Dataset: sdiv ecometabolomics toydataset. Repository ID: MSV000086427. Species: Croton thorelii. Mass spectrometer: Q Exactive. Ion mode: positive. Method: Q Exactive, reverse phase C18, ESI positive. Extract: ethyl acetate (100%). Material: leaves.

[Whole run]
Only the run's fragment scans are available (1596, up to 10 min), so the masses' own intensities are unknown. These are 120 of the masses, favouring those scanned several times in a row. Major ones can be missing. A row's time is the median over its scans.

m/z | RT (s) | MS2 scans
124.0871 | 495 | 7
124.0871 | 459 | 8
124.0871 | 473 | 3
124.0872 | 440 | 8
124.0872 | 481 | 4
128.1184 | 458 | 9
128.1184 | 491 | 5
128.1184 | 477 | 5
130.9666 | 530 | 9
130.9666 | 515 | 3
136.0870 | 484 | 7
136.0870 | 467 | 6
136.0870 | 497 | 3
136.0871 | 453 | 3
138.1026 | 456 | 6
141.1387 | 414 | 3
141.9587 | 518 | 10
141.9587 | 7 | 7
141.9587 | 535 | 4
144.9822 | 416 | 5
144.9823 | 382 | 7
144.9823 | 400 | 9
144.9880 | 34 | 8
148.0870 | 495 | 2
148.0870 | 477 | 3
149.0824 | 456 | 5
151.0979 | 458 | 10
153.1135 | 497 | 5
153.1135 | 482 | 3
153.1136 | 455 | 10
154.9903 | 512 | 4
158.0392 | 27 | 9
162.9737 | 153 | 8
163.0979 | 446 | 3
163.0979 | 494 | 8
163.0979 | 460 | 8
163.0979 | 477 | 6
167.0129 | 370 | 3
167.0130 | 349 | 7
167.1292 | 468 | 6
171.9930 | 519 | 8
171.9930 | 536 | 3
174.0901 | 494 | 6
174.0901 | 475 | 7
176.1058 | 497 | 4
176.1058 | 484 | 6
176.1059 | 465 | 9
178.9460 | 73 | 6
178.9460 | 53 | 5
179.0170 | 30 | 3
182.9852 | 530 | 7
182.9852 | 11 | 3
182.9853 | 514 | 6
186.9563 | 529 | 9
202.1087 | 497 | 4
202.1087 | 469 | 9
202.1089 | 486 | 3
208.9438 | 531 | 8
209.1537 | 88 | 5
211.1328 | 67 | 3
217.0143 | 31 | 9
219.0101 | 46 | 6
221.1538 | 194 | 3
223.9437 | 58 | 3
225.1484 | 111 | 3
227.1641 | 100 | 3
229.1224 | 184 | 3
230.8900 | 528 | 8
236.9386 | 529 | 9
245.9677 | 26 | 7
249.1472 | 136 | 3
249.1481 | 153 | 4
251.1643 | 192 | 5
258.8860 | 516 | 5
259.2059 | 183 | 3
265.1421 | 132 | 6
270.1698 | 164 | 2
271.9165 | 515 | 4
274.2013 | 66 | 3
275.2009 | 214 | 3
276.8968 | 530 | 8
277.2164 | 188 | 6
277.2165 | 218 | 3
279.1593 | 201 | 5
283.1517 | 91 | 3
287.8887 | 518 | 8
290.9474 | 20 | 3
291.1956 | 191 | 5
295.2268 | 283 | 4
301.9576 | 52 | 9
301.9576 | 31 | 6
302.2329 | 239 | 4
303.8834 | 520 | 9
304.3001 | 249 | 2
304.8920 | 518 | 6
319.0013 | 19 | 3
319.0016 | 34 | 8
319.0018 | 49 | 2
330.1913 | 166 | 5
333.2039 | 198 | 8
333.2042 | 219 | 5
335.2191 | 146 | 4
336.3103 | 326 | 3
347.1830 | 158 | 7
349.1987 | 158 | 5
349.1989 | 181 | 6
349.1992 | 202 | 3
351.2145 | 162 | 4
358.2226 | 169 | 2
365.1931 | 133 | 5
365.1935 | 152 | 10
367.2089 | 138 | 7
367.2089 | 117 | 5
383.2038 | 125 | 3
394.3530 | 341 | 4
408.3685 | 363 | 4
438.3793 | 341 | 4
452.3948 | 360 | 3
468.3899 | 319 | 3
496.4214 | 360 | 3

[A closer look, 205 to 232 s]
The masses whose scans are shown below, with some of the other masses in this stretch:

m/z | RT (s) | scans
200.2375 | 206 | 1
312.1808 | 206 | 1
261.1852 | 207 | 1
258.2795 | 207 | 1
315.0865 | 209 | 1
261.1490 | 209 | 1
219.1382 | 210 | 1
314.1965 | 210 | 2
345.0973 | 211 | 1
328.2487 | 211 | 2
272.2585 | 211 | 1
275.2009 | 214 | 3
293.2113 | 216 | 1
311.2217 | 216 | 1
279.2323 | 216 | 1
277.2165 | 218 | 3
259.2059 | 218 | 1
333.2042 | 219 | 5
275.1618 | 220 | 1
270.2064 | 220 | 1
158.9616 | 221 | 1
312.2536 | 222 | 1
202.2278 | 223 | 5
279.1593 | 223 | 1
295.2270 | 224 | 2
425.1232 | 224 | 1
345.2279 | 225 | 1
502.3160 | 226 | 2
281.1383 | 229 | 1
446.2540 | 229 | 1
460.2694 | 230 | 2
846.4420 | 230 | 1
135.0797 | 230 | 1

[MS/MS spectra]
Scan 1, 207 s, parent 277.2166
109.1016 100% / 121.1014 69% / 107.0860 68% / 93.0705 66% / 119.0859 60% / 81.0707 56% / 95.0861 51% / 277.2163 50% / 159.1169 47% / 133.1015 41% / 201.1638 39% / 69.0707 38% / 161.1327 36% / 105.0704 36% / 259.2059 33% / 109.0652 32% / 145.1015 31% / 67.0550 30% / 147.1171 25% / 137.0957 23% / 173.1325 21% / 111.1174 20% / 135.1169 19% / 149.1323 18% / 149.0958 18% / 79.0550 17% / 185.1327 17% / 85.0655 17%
The ion is C18H29O2+. Likely class: Fatty Acyls.
Peak assignments: 67.0550 C5H7+ | 69.0707 C5H9+ | 79.0550 C6H7+ | 81.0707 C6H9+ | 85.0655 C5H9O+ | 93.0705 C7H9+ | 95.0861 C7H11+ | 105.0704 C8H9+ | 107.0860 C8H11+ | 109.0652 C7H9O+ | 109.1016 C8H13+ | 111.1174 C8H15+ | 119.0859 C9H11+ | 121.1014 C9H13+ | 133.1015 C10H13+ | 135.1169 C10H15+ | 137.0957 C9H13O+ | 145.1015 C11H13+ | 147.1171 C11H15+ | 149.0958 C10H13O+ | 149.1323 C11H17+ | 159.1169 C12H15+ | 161.1327 C12H17+ | 173.1325 C13H17+ | 201.1638 C15H21+ | 259.2059 C18H27O+ | 277.2163 C18H29O2+ precursor

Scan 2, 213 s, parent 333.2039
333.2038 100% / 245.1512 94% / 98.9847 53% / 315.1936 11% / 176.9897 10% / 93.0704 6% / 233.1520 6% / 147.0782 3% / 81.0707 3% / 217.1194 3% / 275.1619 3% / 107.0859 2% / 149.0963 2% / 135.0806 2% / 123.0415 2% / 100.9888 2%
Ion formula probably C18H30NaO4+.
Peak assignments: 93.0704 C7H9+ | 233.1520 C13H22NaO2+ | 245.1512 C14H22NaO2+ | 315.1936 C18H28NaO3+ | 333.2038 C18H30NaO4+ precursor

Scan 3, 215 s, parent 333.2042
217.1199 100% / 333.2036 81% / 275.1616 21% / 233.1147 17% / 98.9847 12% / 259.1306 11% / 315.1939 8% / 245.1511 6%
The ion is C18H30NaO4+. This ion alone may not settle the call.
Peak assignments: 217.1199 C12H18NaO2+ | 233.1147 C12H18NaO3+ | 245.1511 C14H22NaO2+ | 259.1306 C14H20NaO3+ | 275.1616 C15H24NaO3+ | 315.1939 C18H28NaO3+ | 333.2036 C18H30NaO4+ precursor

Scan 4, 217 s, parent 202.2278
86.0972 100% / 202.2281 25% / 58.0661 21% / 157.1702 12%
The ion is C11H28N3+. Likely class: Organonitrogen compounds.
Peak assignments: 58.0661 C3H8N+ | 86.0972 C5H12N+ | 157.1702 C9H21N2+ | 202.2281 C11H28N3+ precursor
Possible structures for C11H27N3 [M+H]+ (probability): 2,6,10-Trimethyl-2,6,10-triazaundecane, CN(C)CCCN(C)CCCN(C)C, p=51% | not listed, p=49%

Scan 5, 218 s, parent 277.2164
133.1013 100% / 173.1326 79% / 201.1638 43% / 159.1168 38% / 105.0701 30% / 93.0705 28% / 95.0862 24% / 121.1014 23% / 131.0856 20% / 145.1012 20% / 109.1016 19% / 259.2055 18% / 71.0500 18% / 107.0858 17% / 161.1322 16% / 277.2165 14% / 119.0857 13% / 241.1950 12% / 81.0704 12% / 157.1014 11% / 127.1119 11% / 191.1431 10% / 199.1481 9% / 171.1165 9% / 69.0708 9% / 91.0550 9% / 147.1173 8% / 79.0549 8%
Ion C18H29O2+, likely [M+H]+ of C18H28O2; structure open.
Peak assignments: 69.0708 C5H9+ | 71.0500 C4H7O+ | 79.0549 C6H7+ | 81.0704 C6H9+ | 91.0550 C7H7+ | 93.0705 C7H9+ | 95.0862 C7H11+ | 105.0701 C8H9+ | 107.0858 C8H11+ | 109.1016 C8H13+ | 119.0857 C9H11+ | 121.1014 C9H13+ | 127.1119 C8H15O+ | 131.0856 C10H11+ | 133.1013 C10H13+ | 145.1012 C11H13+ | 147.1173 C11H15+ | 159.1168 C12H15+ | 161.1322 C12H17+ | 173.1326 C13H17+ | 191.1431 C13H19O+ | 199.1481 C15H19+ | 201.1638 C15H21+ | 241.1950 C18H25+ | 259.2055 C18H27O+ | 277.2165 C18H29O2+ precursor

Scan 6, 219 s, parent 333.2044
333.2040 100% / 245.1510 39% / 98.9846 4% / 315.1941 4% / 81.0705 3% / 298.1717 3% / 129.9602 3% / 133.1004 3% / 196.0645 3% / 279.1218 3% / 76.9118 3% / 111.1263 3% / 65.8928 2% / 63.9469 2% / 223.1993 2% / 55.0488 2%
Ion formula probably C18H30NaO4+. This scan alone may not settle the call.
Peak assignments: 81.0705 C6H9+ | 245.1510 C14H22NaO2+ | 315.1941 C18H28NaO3+ | 333.2040 C18H30NaO4+ precursor

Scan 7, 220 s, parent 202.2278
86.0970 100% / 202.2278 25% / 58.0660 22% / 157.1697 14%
The ion is C11H28N3+. Likely class: Organonitrogen compounds.
Peak assignments: 58.0660 C3H8N+ | 86.0970 C5H12N+ | 157.1697 C9H21N2+ | 202.2278 C11H28N3+ precursor
Possible structures for C11H27N3 [M+H]+ (probability): 2,6,10-Trimethyl-2,6,10-triazaundecane, CN(C)CCCN(C)CCCN(C)C, p=51% | not listed, p=49%

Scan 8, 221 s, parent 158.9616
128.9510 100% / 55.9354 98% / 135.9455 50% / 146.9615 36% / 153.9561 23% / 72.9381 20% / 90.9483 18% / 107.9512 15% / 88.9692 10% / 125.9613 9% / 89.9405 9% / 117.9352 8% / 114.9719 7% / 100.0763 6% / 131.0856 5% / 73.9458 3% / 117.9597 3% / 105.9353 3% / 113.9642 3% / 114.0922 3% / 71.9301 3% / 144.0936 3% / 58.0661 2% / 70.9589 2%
Likely salt cluster ion.

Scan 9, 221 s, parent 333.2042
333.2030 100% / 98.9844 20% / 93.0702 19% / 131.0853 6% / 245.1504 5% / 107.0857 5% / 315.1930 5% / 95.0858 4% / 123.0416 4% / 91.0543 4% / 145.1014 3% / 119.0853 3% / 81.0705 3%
Ion formula probably C18H30NaO4+.
Peak assignments: 81.0705 C6H9+ | 91.0543 C7H7+ | 93.0702 C7H9+ | 95.0858 C7H11+ | 107.0857 C8H11+ | 119.0853 C9H11+ | 123.0416 C5H8NaO2+ | 131.0853 C10H11+ | 145.1014 C11H13+ | 315.1930 C18H28NaO3+ | 333.2030 C18H30NaO4+ precursor

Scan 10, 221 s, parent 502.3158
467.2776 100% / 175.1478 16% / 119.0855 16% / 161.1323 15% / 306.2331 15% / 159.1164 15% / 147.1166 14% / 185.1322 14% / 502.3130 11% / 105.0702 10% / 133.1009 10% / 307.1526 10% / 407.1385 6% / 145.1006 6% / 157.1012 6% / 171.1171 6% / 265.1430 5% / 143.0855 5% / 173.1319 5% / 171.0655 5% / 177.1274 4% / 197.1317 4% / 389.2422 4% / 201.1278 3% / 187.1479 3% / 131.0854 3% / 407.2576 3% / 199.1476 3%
Ion formula probably C29H44NO6+.

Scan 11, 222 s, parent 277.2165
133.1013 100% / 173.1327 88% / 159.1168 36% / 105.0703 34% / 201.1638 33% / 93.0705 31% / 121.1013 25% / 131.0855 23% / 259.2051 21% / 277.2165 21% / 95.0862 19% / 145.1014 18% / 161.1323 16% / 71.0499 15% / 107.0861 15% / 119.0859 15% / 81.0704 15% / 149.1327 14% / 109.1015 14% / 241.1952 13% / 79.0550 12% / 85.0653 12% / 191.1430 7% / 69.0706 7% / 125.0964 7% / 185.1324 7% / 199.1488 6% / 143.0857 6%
The ion is C18H29O2+.
Peak assignments: 69.0706 C5H9+ | 71.0499 C4H7O+ | 79.0550 C6H7+ | 81.0704 C6H9+ | 85.0653 C5H9O+ | 93.0705 C7H9+ | 95.0862 C7H11+ | 105.0703 C8H9+ | 107.0861 C8H11+ | 109.1015 C8H13+ | 119.0859 C9H11+ | 121.1013 C9H13+ | 125.0964 C8H13O+ | 131.0855 C10H11+ | 133.1013 C10H13+ | 143.0857 C11H11+ | 145.1014 C11H13+ | 149.1327 C11H17+ | 159.1168 C12H15+ | 161.1323 C12H17+ | 173.1327 C13H17+ | 191.1430 C13H19O+ | 199.1488 C15H19+ | 201.1638 C15H21+ | 241.1952 C18H25+ | 277.2165 C18H29O2+ precursor

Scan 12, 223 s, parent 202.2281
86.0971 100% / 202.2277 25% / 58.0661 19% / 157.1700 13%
The ion is C11H28N3+. Likely class: Organonitrogen compounds.
Peak assignments: 58.0661 C3H8N+ | 86.0971 C5H12N+ | 157.1700 C9H21N2+ | 202.2277 C11H28N3+ precursor
Possible structures for C11H27N3 [M+H]+ (probability): 2,6,10-Trimethyl-2,6,10-triazaundecane, CN(C)CCCN(C)CCCN(C)C, p=51% | not listed, p=49%

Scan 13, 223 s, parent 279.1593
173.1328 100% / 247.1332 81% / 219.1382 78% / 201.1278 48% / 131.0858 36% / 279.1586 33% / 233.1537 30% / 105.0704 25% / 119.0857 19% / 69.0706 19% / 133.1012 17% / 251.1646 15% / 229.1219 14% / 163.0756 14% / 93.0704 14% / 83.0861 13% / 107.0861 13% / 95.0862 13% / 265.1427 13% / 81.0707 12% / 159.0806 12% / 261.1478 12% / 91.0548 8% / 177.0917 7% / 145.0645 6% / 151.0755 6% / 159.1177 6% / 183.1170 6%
Ion formula probably C16H23O4+. The call may need more than this one scan.
Peak assignments: 69.0706 C5H9+ | 81.0707 C6H9+ | 83.0861 C6H11+ | 91.0548 C7H7+ | 93.0704 C7H9+ | 95.0862 C7H11+ | 105.0704 C8H9+ | 107.0861 C8H11+ | 119.0857 C9H11+ | 131.0858 C10H11+ | 133.1012 C10H13+ | 145.0645 C10H9O+ | 151.0755 C9H11O2+ | 159.0806 C11H11O+ | 159.1177 C12H15+ | 163.0756 C10H11O2+ | 173.1328 C13H17+ | 177.0917 C11H13O2+ | 183.1170 C14H15+ | 201.1278 C14H17O+ | 219.1382 C14H19O2+ | 233.1537 C15H21O2+ | 247.1332 C15H19O3+ | 251.1646 C15H23O3+ | 279.1586 C16H23O4+ precursor

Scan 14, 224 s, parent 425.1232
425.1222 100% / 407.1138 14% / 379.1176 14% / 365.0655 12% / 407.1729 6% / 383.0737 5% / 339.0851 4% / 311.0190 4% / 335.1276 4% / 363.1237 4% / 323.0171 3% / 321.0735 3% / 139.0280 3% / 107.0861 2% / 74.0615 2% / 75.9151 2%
Ion formula probably C23H21O8+.
Peak assignments: 107.0861 C8H11+ | 335.1276 C21H19O4+ | 363.1237 C22H19O5+ | 365.0655 C20H13O7+ | 379.1176 C22H19O6+ | 407.1138 C23H19O7+ | 425.1222 C23H21O8+ precursor

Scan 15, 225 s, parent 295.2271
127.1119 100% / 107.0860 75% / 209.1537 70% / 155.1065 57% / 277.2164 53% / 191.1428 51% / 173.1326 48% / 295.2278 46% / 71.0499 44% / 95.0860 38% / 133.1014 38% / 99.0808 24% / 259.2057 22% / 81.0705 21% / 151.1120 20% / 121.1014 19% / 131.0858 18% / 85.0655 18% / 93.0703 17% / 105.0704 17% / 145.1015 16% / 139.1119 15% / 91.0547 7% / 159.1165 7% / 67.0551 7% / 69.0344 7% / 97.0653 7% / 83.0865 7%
The ion is C18H31O3+.
Peak assignments: 67.0551 C5H7+ | 69.0344 C4H5O+ | 71.0499 C4H7O+ | 81.0705 C6H9+ | 83.0865 C6H11+ | 85.0655 C5H9O+ | 91.0547 C7H7+ | 93.0703 C7H9+ | 95.0860 C7H11+ | 97.0653 C6H9O+ | 99.0808 C6H11O+ | 105.0704 C8H9+ | 107.0860 C8H11+ | 121.1014 C9H13+ | 127.1119 C8H15O+ | 131.0858 C10H11+ | 133.1014 C10H13+ | 139.1119 C9H15O+ | 145.1015 C11H13+ | 151.1120 C10H15O+ | 155.1065 C9H15O2+ | 159.1165 C12H15+ | 191.1428 C13H19O+ | 209.1537 C13H21O2+ | 259.2057 C18H27O+ | 277.2164 C18H29O2+ | 295.2278 C18H31O3+ precursor

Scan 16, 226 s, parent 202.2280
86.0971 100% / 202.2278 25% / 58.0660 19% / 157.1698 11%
The ion is C11H28N3+. Likely class: Organonitrogen compounds.
Peak assignments: 58.0660 C3H8N+ | 86.0971 C5H12N+ | 157.1698 C9H21N2+ | 202.2278 C11H28N3+ precursor
Possible structures for C11H27N3 [M+H]+ (probability): 2,6,10-Trimethyl-2,6,10-triazaundecane, CN(C)CCCN(C)CCCN(C)C, p=51% | not listed, p=49%

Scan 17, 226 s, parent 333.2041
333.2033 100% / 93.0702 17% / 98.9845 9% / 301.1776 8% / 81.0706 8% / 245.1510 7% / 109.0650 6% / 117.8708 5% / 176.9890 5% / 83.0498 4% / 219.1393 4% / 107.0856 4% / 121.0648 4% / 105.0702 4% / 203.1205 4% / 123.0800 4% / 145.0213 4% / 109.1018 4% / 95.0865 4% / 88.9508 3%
Ion formula probably C18H30NaO4+.
Peak assignments: 81.0706 C6H9+ | 83.0498 C5H7O+ | 93.0702 C7H9+ | 95.0865 C7H11+ | 105.0702 C8H9+ | 107.0856 C8H11+ | 109.0650 C7H9O+ | 109.1018 C8H13+ | 121.0648 C8H9O+ | 123.0800 C8H11O+ | 219.1393 C14H19O2+ | 245.1510 C14H22NaO2+ | 301.1776 C17H26NaO3+ | 333.2033 C18H30NaO4+ precursor

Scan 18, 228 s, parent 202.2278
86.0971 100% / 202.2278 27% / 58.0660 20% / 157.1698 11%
The ion is C11H28N3+. Likely class: Organonitrogen compounds.
Peak assignments: 58.0660 C3H8N+ | 86.0971 C5H12N+ | 157.1698 C9H21N2+ | 202.2278 C11H28N3+ precursor
Possible structures for C11H27N3 [M+H]+ (probability): 2,6,10-Trimethyl-2,6,10-triazaundecane, CN(C)CCCN(C)CCCN(C)C, p=51% | not listed, p=49%

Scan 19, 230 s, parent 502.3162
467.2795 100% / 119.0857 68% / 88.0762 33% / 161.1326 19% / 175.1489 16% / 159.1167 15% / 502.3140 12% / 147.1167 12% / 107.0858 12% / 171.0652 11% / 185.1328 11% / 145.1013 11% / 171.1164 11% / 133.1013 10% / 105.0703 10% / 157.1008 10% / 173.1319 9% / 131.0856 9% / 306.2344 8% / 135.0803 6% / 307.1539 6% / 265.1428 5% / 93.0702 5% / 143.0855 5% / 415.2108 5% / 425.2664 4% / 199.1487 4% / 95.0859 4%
Ion formula probably C29H44NO6+.
Peak assignments: 93.0702 C7H9+ | 95.0859 C7H11+ | 105.0703 C8H9+ | 107.0858 C8H11+ | 119.0857 C9H11+ | 131.0856 C10H11+ | 133.1013 C10H13+ | 135.0803 C9H11O+ | 143.0855 C11H11+ | 145.1013 C11H13+ | 147.1167 C11H15+ | 157.1008 C12H13+ | 159.1167 C12H15+ | 161.1326 C12H17+ | 171.0652 C8H11O4+ | 171.1164 C13H15+ | 175.1489 C13H19+ | 185.1328 C14H17+ | 199.1487 C15H19+ | 307.1539 C17H23O5+ | 467.2795 C29H39O5+ | 502.3140 C29H44NO6+ precursor

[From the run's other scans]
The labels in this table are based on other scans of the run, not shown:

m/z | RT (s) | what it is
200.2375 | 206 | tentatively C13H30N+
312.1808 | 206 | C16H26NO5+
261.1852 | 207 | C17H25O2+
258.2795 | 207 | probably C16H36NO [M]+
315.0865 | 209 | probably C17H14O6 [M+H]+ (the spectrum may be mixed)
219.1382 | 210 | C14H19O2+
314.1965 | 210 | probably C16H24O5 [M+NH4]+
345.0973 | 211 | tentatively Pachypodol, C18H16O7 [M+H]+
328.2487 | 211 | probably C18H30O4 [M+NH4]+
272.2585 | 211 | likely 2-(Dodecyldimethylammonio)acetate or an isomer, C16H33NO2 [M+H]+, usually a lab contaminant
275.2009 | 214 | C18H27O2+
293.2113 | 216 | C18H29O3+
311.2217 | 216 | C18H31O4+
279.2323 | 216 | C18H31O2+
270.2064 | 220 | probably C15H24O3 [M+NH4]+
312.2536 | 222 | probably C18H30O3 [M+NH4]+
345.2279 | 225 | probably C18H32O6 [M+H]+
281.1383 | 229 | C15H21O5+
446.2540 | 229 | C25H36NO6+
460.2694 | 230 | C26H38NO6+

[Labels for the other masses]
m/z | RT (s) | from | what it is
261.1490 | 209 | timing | probably [M+H-2H2O]+ of the molecule that gives 314.1965 (C16H24O5)
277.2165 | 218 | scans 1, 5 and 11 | probably C18H28O2 [M+H]+
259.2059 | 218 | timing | probably [M+H-H2O]+ of the molecule that gives 277.2165 (C18H28O2)
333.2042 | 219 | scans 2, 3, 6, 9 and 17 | tentatively C18H30NaO4+
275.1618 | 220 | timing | probably [M+Na]+ of the molecule that gives 270.2064 (C15H24O3)
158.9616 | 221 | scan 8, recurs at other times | probably a salt cluster ion (perhaps background, or a peak's tail)
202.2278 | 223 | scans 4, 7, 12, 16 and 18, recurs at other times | C11H28N3+ (perhaps background, or a peak's tail)
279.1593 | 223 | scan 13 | tentatively C16H23O4+
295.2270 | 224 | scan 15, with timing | probably [M+H]+ of the molecule that gives 312.2536 (C18H30O3)
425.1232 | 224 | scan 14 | tentatively C23H21O8+
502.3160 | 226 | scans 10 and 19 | tentatively C29H44NO6+
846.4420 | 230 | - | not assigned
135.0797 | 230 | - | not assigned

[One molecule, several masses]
- At 210 s, 2 masses probably come from one molecule, C16H24O5: 314.1965 [M+NH4]+ and 261.1490 [M+H-2H2O]+.
- At 218 s, 2 masses probably come from one molecule, C18H28O2: 277.2165 [M+H]+ and 259.2059 [M+H-H2O]+.
- At 220 s, 2 masses probably come from one molecule, C15H24O3: 270.2064 [M+NH4]+ and 275.1618 [M+Na]+.
- At 222 s, 2 masses probably come from one molecule, C18H30O3: 312.2536 [M+NH4]+ and 295.2270 [M+H]+.